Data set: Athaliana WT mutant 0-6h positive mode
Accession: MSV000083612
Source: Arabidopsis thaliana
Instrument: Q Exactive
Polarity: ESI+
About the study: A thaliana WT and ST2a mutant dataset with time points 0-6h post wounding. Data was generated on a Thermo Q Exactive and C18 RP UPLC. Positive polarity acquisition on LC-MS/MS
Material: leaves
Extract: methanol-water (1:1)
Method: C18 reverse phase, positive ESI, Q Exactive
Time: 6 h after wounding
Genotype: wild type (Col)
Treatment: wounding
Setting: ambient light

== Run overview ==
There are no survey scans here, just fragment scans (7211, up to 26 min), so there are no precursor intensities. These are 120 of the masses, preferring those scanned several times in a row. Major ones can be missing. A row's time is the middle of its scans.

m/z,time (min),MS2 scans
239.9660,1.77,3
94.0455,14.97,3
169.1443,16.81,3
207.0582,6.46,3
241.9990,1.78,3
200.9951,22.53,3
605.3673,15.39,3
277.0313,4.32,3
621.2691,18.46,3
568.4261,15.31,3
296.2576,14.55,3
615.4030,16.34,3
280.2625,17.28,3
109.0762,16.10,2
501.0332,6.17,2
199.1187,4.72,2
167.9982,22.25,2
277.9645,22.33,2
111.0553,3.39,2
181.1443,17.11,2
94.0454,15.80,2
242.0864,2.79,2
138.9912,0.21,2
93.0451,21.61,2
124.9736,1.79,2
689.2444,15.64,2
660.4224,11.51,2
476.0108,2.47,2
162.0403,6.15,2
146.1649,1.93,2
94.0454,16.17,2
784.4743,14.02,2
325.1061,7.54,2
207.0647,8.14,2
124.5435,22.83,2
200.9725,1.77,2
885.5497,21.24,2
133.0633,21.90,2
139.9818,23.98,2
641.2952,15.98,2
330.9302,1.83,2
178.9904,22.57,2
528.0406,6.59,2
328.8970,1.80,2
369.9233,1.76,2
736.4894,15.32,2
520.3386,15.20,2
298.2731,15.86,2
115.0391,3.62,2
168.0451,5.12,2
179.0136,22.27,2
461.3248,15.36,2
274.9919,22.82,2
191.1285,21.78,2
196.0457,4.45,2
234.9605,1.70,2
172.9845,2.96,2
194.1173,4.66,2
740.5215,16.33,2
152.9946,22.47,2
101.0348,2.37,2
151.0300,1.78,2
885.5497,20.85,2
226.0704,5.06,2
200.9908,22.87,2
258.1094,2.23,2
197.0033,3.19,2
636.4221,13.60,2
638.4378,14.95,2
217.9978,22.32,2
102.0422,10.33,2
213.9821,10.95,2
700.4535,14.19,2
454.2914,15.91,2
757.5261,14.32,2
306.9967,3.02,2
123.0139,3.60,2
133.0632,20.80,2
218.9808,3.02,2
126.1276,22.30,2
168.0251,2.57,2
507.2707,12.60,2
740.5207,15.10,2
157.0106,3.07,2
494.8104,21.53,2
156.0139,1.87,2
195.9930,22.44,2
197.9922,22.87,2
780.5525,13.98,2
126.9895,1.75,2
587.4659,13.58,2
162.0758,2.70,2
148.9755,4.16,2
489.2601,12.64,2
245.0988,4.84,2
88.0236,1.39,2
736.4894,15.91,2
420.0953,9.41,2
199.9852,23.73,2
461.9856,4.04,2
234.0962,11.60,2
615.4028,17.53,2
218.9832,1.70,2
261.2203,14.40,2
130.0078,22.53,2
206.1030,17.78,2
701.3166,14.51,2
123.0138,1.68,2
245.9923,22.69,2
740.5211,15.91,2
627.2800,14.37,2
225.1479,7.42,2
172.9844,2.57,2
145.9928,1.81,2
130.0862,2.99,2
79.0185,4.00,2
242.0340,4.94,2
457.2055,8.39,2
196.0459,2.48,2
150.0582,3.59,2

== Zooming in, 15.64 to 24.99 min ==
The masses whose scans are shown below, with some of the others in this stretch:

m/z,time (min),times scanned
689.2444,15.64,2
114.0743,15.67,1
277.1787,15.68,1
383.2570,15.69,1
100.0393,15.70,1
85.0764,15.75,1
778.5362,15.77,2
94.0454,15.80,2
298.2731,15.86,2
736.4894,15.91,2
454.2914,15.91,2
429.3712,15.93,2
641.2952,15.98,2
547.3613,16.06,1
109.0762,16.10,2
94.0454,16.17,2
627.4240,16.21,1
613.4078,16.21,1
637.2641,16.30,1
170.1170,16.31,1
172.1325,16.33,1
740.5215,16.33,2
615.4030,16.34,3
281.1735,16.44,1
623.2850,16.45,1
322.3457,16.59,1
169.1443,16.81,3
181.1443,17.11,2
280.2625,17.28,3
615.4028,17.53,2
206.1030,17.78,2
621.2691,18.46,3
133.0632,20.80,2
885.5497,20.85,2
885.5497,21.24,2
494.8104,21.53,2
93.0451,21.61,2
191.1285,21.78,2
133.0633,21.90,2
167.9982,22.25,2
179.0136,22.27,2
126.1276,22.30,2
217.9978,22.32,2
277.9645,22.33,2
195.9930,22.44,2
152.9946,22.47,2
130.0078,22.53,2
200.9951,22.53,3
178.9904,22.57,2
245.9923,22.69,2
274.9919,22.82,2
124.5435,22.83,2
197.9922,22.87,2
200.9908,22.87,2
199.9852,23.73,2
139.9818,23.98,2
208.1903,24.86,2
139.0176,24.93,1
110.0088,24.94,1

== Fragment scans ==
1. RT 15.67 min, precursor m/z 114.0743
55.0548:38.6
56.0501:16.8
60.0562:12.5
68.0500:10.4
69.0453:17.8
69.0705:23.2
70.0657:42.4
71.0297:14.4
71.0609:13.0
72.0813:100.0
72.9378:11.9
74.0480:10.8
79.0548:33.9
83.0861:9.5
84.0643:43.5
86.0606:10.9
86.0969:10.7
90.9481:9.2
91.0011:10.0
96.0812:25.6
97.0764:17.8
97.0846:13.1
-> Losses from the precursor: CH2O to 84.0643.

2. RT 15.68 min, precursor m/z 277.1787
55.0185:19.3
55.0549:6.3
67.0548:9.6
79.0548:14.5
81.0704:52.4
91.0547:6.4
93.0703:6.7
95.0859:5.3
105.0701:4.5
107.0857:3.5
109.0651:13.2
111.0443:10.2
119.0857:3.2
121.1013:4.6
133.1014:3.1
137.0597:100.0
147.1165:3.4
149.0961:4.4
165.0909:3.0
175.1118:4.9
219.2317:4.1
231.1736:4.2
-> The ion is C17H25O3+.
Annotated peaks:
- 175.1118: C12H15O+ (loss of C5H10O2)
- 149.0961: C10H13O+ (loss of C7H12O2)
- 137.0597: C8H9O2+ (loss of C9H16O)
- 121.1013: C9H13+ (loss of C8H12O3)
- 111.0443: C6H7O2+ (loss of C11H18O)
- 109.0651: C7H9O+ (loss of C10H16O2)
- 105.0701: C8H9+ (loss of C9H16O3)
- 95.0859: C7H11+ (loss of C10H14O3)
- 93.0703: C7H9+ (loss of C10H16O3)
- 91.0547: C7H7+ (loss of C10H18O3)
- 81.0704: C6H9+ (loss of C11H16O3)
- 79.0548: C6H7+ (loss of C11H18O3)
- 67.0548: C5H7+
- 55.0549: C4H7+
- 55.0185: C3H3O+

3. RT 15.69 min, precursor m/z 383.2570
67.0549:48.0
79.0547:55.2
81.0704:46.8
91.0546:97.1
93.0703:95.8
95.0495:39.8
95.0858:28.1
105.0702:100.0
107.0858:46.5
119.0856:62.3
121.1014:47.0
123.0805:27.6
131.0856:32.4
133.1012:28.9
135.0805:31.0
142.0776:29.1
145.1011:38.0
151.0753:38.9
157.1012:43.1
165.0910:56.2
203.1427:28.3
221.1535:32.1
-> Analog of Tibolone (C#CC1(O)CCC2C3C(C)CC4=C(CCC(=O)C4)C3CCC21C); mass difference +70.0419, +C4H6O. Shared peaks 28, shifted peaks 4. So [M+H]+ of C25H34O3. The formula is firmer than the structure.
Annotated peaks:
- 165.0910: C10H13O2+
- 157.1012: C12H13+
- 145.1011: C11H13+
- 142.0776: C11H10+•
- 135.0805: C9H11O+
- 133.1012: C10H13+
- 131.0856: C10H11+
- 123.0805: C8H11O+
- 121.1014: C9H13+
- 119.0856: C9H11+
- 107.0858: C8H11+
- 105.0702: C8H9+
- 95.0858: C7H11+
- 95.0495: C6H7O+
- 93.0703: C7H9+
- 91.0546: C7H7+
- 81.0704: C6H9+
- 79.0547: C6H7+
- 67.0549: C5H7+

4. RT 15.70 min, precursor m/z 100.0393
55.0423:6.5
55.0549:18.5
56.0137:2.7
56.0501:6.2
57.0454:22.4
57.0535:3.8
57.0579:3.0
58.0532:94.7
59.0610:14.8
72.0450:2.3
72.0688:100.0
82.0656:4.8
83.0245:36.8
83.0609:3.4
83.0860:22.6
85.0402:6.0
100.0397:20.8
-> Best ion formula, uncertain: C4H6NO2+. Another ion of the same compound would help confirm this. Much of the strong signal is not assigned to this ion.

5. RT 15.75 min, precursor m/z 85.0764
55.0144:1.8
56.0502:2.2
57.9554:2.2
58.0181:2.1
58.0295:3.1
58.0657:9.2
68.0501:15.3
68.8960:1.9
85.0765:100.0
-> The ion is C4H9N2+.
Annotated peaks:
- 85.0765: C4H9N2+ (precursor)
- 68.0501: C4H6N+ (loss of NH3)
- 58.0657: C3H8N+ (loss of HCN)
- 56.0502: C3H6N+ (loss of CH3N)
Ranked candidates for C4H8N2 [M+H]+:
- 4-aminobutanenitrile, N#CCCCN (11%)
- 2-methylpropane-1,3-diimine, CC(C=N)C=N (4%)
- something else (85%)

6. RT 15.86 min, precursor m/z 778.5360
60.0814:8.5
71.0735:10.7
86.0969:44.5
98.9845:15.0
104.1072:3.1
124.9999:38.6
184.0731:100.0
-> The ion is C42H78NNaO8P+. Another ion of the same compound would help confirm this.
Annotated peaks:
- 86.0969: C5H12N+
- 60.0814: C3H10N+

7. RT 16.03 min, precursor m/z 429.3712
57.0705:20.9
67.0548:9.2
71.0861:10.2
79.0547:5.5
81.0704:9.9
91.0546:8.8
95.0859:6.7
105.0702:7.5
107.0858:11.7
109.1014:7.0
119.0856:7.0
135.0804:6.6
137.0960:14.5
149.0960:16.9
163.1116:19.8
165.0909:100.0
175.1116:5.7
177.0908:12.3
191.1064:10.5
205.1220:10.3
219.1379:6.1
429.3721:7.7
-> The ion is C29H49O2+.
Annotated peaks:
- 429.3721: C29H49O2+ (precursor)
- 219.1379: C14H19O2+
- 205.1220: C13H17O2+
- 191.1064: C12H15O2+
- 177.0908: C11H13O2+
- 175.1116: C12H15O+
- 165.0909: C10H13O2+
- 163.1116: C11H15O+
- 149.0960: C10H13O+
- 137.0960: C9H13O+
- 135.0804: C9H11O+
- 119.0856: C9H11+
- 109.1014: C8H13+
- 107.0858: C8H11+
- 105.0702: C8H9+
- 95.0859: C7H11+
- 91.0546: C7H7+
- 81.0704: C6H9+
- 79.0547: C6H7+
- 71.0861: C5H11+
- 67.0548: C5H7+
- 57.0705: C4H9+
Ranked candidates for C29H48O2 [M+H]+:
- Cc1c(C)c2c(c(C)c1O)CCC(C)(C=CCC(C)CCCC(C)CCCC(C)C)O2 (26%)
- something else (74%)

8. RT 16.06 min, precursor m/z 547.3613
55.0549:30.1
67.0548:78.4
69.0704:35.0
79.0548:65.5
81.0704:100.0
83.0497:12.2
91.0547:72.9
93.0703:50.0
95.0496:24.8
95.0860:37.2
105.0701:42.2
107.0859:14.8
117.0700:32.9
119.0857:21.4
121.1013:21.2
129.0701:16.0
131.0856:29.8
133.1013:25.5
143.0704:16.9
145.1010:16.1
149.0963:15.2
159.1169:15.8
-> Best ion formula, uncertain: C32H51O7+. Another ion of the same compound would help confirm this.
Annotated peaks:
- 159.1169: C12H15+
- 149.0963: C10H13O+
- 145.1010: C11H13+
- 143.0704: C7H11O3+
- 133.1013: C10H13+
- 131.0856: C10H11+
- 129.0701: C10H9+
- 121.1013: C9H13+
- 119.0857: C9H11+
- 117.0700: C9H9+
- 107.0859: C8H11+
- 105.0701: C8H9+
- 95.0860: C7H11+
- 95.0496: C6H7O+
- 93.0703: C7H9+
- 91.0547: C7H7+
- 83.0497: C5H7O+
- 81.0704: C6H9+
- 79.0548: C6H7+
- 69.0704: C5H9+
- 67.0548: C5H7+
- 55.0549: C4H7+

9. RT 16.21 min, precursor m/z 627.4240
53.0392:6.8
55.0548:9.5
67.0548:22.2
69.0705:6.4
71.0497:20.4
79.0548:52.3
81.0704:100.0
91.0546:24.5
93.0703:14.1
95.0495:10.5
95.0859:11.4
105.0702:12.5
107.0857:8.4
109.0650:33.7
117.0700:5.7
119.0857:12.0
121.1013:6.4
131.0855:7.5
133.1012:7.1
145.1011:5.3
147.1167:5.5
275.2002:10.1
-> The ion is C38H59O7+. Another ion of the same compound would help confirm this.
Annotated peaks:
- 275.2002: C18H27O2+
- 147.1167: C11H15+
- 145.1011: C11H13+
- 133.1012: C10H13+
- 131.0855: C10H11+
- 121.1013: C9H13+
- 119.0857: C9H11+
- 117.0700: C9H9+
- 109.0650: C7H9O+
- 107.0857: C8H11+
- 105.0702: C8H9+
- 95.0859: C7H11+
- 95.0495: C6H7O+
- 93.0703: C7H9+
- 91.0546: C7H7+
- 81.0704: C6H9+
- 79.0548: C6H7+
- 71.0497: C4H7O+
- 69.0705: C5H9+
- 67.0548: C5H7+
- 55.0548: C4H7+
- 53.0392: C4H5+

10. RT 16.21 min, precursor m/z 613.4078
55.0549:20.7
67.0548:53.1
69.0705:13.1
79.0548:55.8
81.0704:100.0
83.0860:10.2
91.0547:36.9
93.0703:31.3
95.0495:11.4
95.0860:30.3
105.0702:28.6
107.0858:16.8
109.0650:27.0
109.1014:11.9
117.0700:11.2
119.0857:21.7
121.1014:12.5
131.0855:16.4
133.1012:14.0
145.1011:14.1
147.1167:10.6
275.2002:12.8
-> Best ion formula, uncertain: C37H57O7+. Another ion of the same compound would help confirm this.
Annotated peaks:
- 275.2002: C18H27O2+
- 147.1167: C11H15+
- 145.1011: C11H13+
- 133.1012: C10H13+
- 131.0855: C10H11+
- 121.1014: C9H13+
- 119.0857: C9H11+
- 117.0700: C9H9+
- 109.1014: C8H13+
- 109.0650: C7H9O+
- 107.0858: C8H11+
- 105.0702: C8H9+
- 95.0860: C7H11+
- 95.0495: C6H7O+
- 93.0703: C7H9+
- 91.0547: C7H7+
- 83.0860: C6H11+
- 81.0704: C6H9+
- 79.0548: C6H7+
- 69.0705: C5H9+
- 67.0548: C5H7+
- 55.0549: C4H7+

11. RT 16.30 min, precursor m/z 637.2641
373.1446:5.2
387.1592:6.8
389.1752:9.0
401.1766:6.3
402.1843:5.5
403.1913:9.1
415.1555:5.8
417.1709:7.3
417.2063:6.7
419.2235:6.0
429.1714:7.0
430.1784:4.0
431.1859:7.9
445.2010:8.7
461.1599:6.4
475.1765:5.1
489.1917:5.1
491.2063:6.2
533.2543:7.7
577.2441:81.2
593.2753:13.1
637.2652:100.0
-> Ion C36H37N4O7+, likely [M+H]+ of C36H36N4O7; structure open.
Annotated peaks:
- 637.2652: C36H37N4O7+ (precursor)
- 593.2753: C35H37N4O5+ (loss of CO2)
- 577.2441: C34H33N4O5+ (loss of C2H4O2)
- 461.1599: C27H25O7+ (loss of C9H12N4)
- 431.1859: C27H27O5+
- 430.1784: C25H24N3O4+
- 417.2063: C27H29O4+
- 389.1752: C25H25O4+
- 387.1592: C25H23O4+

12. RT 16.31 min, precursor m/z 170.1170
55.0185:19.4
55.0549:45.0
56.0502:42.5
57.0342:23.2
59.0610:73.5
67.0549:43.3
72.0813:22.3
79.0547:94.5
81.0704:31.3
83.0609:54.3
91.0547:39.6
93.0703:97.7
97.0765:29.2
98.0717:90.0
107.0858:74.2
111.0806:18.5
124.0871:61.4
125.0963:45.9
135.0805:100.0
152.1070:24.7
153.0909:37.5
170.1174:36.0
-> Best ion formula, uncertain: C9H16NO2+.
Annotated peaks:
- 170.1174: C9H16NO2+ (precursor)
- 153.0909: C9H13O2+ (loss of NH3)
- 152.1070: C9H14NO+ (loss of H2O)
- 135.0805: C9H11O+ (loss of H2O + NH3)
- 125.0963: C8H13O+ (loss of CH3NO)
- 111.0806: C7H11O+ (loss of C2H5NO)
- 107.0858: C8H11+ (loss of CH5NO2)
- 93.0703: C7H9+ (loss of C2H7NO2)
- 91.0547: C7H7+
- 81.0704: C6H9+ (loss of C3H7NO2)
- 79.0547: C6H7+ (loss of C3H9NO2)
- 72.0813: C4H10N+ (loss of C5H6O2)
- 67.0549: C5H7+ (loss of C4H9NO2)
- 57.0342: C3H5O+ (loss of C6H11NO)
- 56.0502: C3H6N+ (loss of C6H10O2)
- 55.0549: C4H7+ (loss of C5H9NO2)
- 55.0185: C3H3O+ (loss of C6H13NO)

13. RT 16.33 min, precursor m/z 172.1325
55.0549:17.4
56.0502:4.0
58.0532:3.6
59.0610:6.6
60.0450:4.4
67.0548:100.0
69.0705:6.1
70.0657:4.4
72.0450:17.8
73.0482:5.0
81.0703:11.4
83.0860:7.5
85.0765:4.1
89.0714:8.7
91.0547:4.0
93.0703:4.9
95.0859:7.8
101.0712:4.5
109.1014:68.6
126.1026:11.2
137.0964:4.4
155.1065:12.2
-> The ion is C9H18NO2+.
Annotated peaks:
- 155.1065: C9H15O2+ (loss of NH3)
- 137.0964: C9H13O+ (loss of H2O + NH3)
- 109.1014: C8H13+ (loss of CH5NO2)
- 95.0859: C7H11+ (loss of C2H7NO2)
- 93.0703: C7H9+
- 83.0860: C6H11+ (loss of C3H7NO2)
- 81.0703: C6H9+ (loss of C3H9NO2)
- 69.0705: C5H9+ (loss of C4H9NO2)
- 67.0548: C5H7+ (loss of C4H11NO2)
- 55.0549: C4H7+ (loss of C5H11NO2)

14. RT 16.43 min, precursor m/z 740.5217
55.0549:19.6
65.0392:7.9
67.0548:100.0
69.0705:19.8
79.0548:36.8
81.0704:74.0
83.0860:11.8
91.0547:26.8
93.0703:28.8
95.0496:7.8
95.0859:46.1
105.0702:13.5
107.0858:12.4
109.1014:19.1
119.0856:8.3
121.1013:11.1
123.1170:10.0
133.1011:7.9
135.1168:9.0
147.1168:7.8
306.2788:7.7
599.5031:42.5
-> Lipid: PE 36:4 (C41H74NO8P, [M+H]+).
Annotated peaks:
- 599.5031: C39H67O4+ (loss of C2H8NO4P)
- 306.2788: C20H36NO+
- 147.1168: C11H15+
- 135.1168: C10H15+
- 133.1011: C10H13+
- 123.1170: C9H15+
- 121.1013: C9H13+
- 119.0856: C9H11+
- 109.1014: C8H13+
- 107.0858: C8H11+
- 105.0702: C8H9+
- 95.0859: C7H11+
- 95.0496: C6H7O+
- 93.0703: C7H9+
- 91.0547: C7H7+
- 83.0860: C6H11+
- 81.0704: C6H9+
- 79.0548: C6H7+
- 69.0705: C5H9+
- 67.0548: C5H7+
- 65.0392: C5H5+
- 55.0549: C4H7+

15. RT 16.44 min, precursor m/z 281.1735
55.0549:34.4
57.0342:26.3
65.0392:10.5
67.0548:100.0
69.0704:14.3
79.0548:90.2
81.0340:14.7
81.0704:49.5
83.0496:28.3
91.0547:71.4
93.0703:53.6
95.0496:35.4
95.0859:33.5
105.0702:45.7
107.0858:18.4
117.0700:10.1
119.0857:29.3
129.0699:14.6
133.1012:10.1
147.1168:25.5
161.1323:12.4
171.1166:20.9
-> The ion is C16H25O4+.
Annotated peaks:
- 171.1166: C13H15+
- 161.1323: C12H17+ (loss of C4H8O4)
- 147.1168: C11H15+ (loss of C5H10O4)
- 133.1012: C10H13+ (loss of C6H12O4)
- 129.0699: C10H9+
- 119.0857: C9H11+ (loss of C7H14O4)
- 117.0700: C9H9+ (loss of C7H16O4)
- 107.0858: C8H11+ (loss of C8H14O4)
- 105.0702: C8H9+ (loss of C8H16O4)
- 95.0859: C7H11+ (loss of C9H14O4)
- 95.0496: C6H7O+ (loss of C10H18O3)
- 93.0703: C7H9+ (loss of C9H16O4)
- 91.0547: C7H7+ (loss of C9H18O4)
- 83.0496: C5H7O+ (loss of C11H18O3)
- 81.0704: C6H9+
- 81.0340: C5H5O+
- 79.0548: C6H7+
- 69.0704: C5H9+
- 67.0548: C5H7+
- 65.0392: C5H5+
- 57.0342: C3H5O+
- 55.0549: C4H7+

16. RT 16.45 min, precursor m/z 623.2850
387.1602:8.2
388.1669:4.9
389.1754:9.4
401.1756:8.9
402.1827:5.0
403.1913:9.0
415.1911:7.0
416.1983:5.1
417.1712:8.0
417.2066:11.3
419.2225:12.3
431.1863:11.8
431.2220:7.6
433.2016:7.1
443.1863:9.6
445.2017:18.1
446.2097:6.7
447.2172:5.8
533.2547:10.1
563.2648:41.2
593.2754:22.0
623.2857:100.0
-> Ion C36H39N4O6+, likely [M+H]+ of C36H38N4O6; structure open. Likely class: Tetrapyrroles and derivatives.
Annotated peaks:
- 623.2857: C36H39N4O6+ (precursor)
- 593.2754: C35H37N4O5+ (loss of CH2O)
- 563.2648: C34H35N4O4+ (loss of C2H4O2)
- 533.2547: C33H33N4O3+ (loss of C3H6O3)
- 447.2172: C28H31O5+ (loss of C8H8N4O)
- 446.2097: C26H28N3O4+ (loss of C10H11NO2)
- 433.2016: C27H29O5+ (loss of C9H10N4O)
- 431.2220: C28H31O4+ (loss of C8H8N4O2)
- 417.2066: C27H29O4+
- 416.1983: C25H26N3O3+
- 402.1827: C24H24N3O3+
- 389.1754: C25H25O4+
- 388.1669: C23H22N3O3+
Ranked candidates for C36H38N4O6 [M+H]+:
- COC(=O)CCC1=C(C)c2cc3[nH]c(cc4nc(cc5[nH]c(cc1n2)c(CCC(=O)OC)c5C)C(C1CO1)=C4C)c(C1CO1)c3C (20%)
- something else (80%)

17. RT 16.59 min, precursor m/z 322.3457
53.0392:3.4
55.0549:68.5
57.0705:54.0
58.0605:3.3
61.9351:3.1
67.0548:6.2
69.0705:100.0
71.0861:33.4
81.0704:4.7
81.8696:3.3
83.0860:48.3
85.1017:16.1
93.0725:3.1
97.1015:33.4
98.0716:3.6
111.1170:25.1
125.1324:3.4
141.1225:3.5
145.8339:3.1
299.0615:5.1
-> The ion is C22H44N+.
Annotated peaks:
- 111.1170: C8H15+
- 97.1015: C7H13+
- 85.1017: C6H13+
- 83.0860: C6H11+
- 81.0704: C6H9+
- 71.0861: C5H11+
- 69.0705: C5H9+
- 67.0548: C5H7+
- 57.0705: C4H9+
- 55.0549: C4H7+

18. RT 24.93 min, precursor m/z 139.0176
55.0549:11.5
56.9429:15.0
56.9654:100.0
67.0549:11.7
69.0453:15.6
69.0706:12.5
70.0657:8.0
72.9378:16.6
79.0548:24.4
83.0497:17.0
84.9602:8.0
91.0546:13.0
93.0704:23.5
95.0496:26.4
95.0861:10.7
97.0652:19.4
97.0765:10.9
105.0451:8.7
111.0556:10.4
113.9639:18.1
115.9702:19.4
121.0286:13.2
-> Probably not a sample metabolite as such: calcium adduct ion, CaC4H7N2O+. This scan alone may not settle the call.

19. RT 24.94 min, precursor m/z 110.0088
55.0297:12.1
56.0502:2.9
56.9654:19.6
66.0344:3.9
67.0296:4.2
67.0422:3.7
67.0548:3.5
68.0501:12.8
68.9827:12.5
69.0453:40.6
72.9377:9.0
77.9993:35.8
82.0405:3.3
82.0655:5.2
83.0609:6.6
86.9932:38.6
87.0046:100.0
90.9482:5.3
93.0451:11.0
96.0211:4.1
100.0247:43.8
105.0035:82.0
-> Probably not a sample metabolite as such: magnesium adduct ion, MgC3H4NO2+.

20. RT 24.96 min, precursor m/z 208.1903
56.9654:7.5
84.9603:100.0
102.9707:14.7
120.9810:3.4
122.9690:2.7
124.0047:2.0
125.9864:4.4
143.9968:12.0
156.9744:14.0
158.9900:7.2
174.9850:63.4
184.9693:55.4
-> Reads as inorganic or metal-containing ion.

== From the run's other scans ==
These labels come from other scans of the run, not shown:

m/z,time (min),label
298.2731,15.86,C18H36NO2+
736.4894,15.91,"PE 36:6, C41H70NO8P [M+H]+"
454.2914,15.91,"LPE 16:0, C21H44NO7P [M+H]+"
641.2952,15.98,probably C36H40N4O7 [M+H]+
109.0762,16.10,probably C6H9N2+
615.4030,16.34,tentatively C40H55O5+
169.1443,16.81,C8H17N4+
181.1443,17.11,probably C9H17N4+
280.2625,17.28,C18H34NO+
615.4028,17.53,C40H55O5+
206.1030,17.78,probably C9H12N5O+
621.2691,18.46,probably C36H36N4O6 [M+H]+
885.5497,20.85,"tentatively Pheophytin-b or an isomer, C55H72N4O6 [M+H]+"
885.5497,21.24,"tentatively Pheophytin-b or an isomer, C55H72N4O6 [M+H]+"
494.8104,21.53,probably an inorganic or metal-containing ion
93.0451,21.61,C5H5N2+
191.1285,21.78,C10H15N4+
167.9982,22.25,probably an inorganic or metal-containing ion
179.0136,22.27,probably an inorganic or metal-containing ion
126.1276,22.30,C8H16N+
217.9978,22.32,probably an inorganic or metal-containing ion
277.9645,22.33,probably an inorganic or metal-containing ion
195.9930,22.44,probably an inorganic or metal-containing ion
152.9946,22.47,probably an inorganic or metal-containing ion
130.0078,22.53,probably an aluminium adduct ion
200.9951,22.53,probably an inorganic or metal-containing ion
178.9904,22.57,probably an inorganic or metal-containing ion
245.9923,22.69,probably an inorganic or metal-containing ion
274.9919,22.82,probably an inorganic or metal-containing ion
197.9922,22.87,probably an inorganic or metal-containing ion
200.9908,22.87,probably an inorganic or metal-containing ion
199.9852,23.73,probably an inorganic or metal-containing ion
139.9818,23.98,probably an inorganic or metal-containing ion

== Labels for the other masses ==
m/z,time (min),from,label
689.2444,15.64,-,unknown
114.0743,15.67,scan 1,unknown
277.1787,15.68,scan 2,C17H25O3+
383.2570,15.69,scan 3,probably C25H34O3 [M+H]+
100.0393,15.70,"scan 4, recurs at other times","tentatively C4H6NO2+ (the spectrum may be mixed) (perhaps background, or a peak's tail)"
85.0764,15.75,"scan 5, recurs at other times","C4H9N2+ (perhaps background, or a peak's tail)"
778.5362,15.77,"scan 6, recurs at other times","probably C42H78NNaO8P+ (perhaps background, or a peak's tail)"
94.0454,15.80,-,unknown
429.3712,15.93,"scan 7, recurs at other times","C29H49O2+ (perhaps background, or a peak's tail)"
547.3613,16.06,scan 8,tentatively C32H51O7+
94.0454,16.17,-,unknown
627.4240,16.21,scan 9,probably C38H59O7+
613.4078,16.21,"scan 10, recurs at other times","tentatively C37H57O7+ (perhaps background, or a peak's tail)"
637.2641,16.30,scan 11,probably C36H36N4O7 [M+H]+
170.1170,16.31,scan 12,tentatively C9H16NO2+
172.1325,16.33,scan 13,C9H18NO2+
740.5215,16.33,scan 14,"PE 36:4, C41H74NO8P [M+H]+"
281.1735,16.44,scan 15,C16H25O4+
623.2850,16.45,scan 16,probably C36H38N4O6 [M+H]+
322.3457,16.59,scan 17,C22H44N+
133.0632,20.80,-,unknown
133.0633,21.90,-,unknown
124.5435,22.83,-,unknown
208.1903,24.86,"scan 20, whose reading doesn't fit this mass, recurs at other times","unknown (perhaps background, or a peak's tail)"
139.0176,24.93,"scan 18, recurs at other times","probably a calcium adduct ion (perhaps background, or a peak's tail)"
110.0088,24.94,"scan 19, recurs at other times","probably a magnesium adduct ion (perhaps background, or a peak's tail)"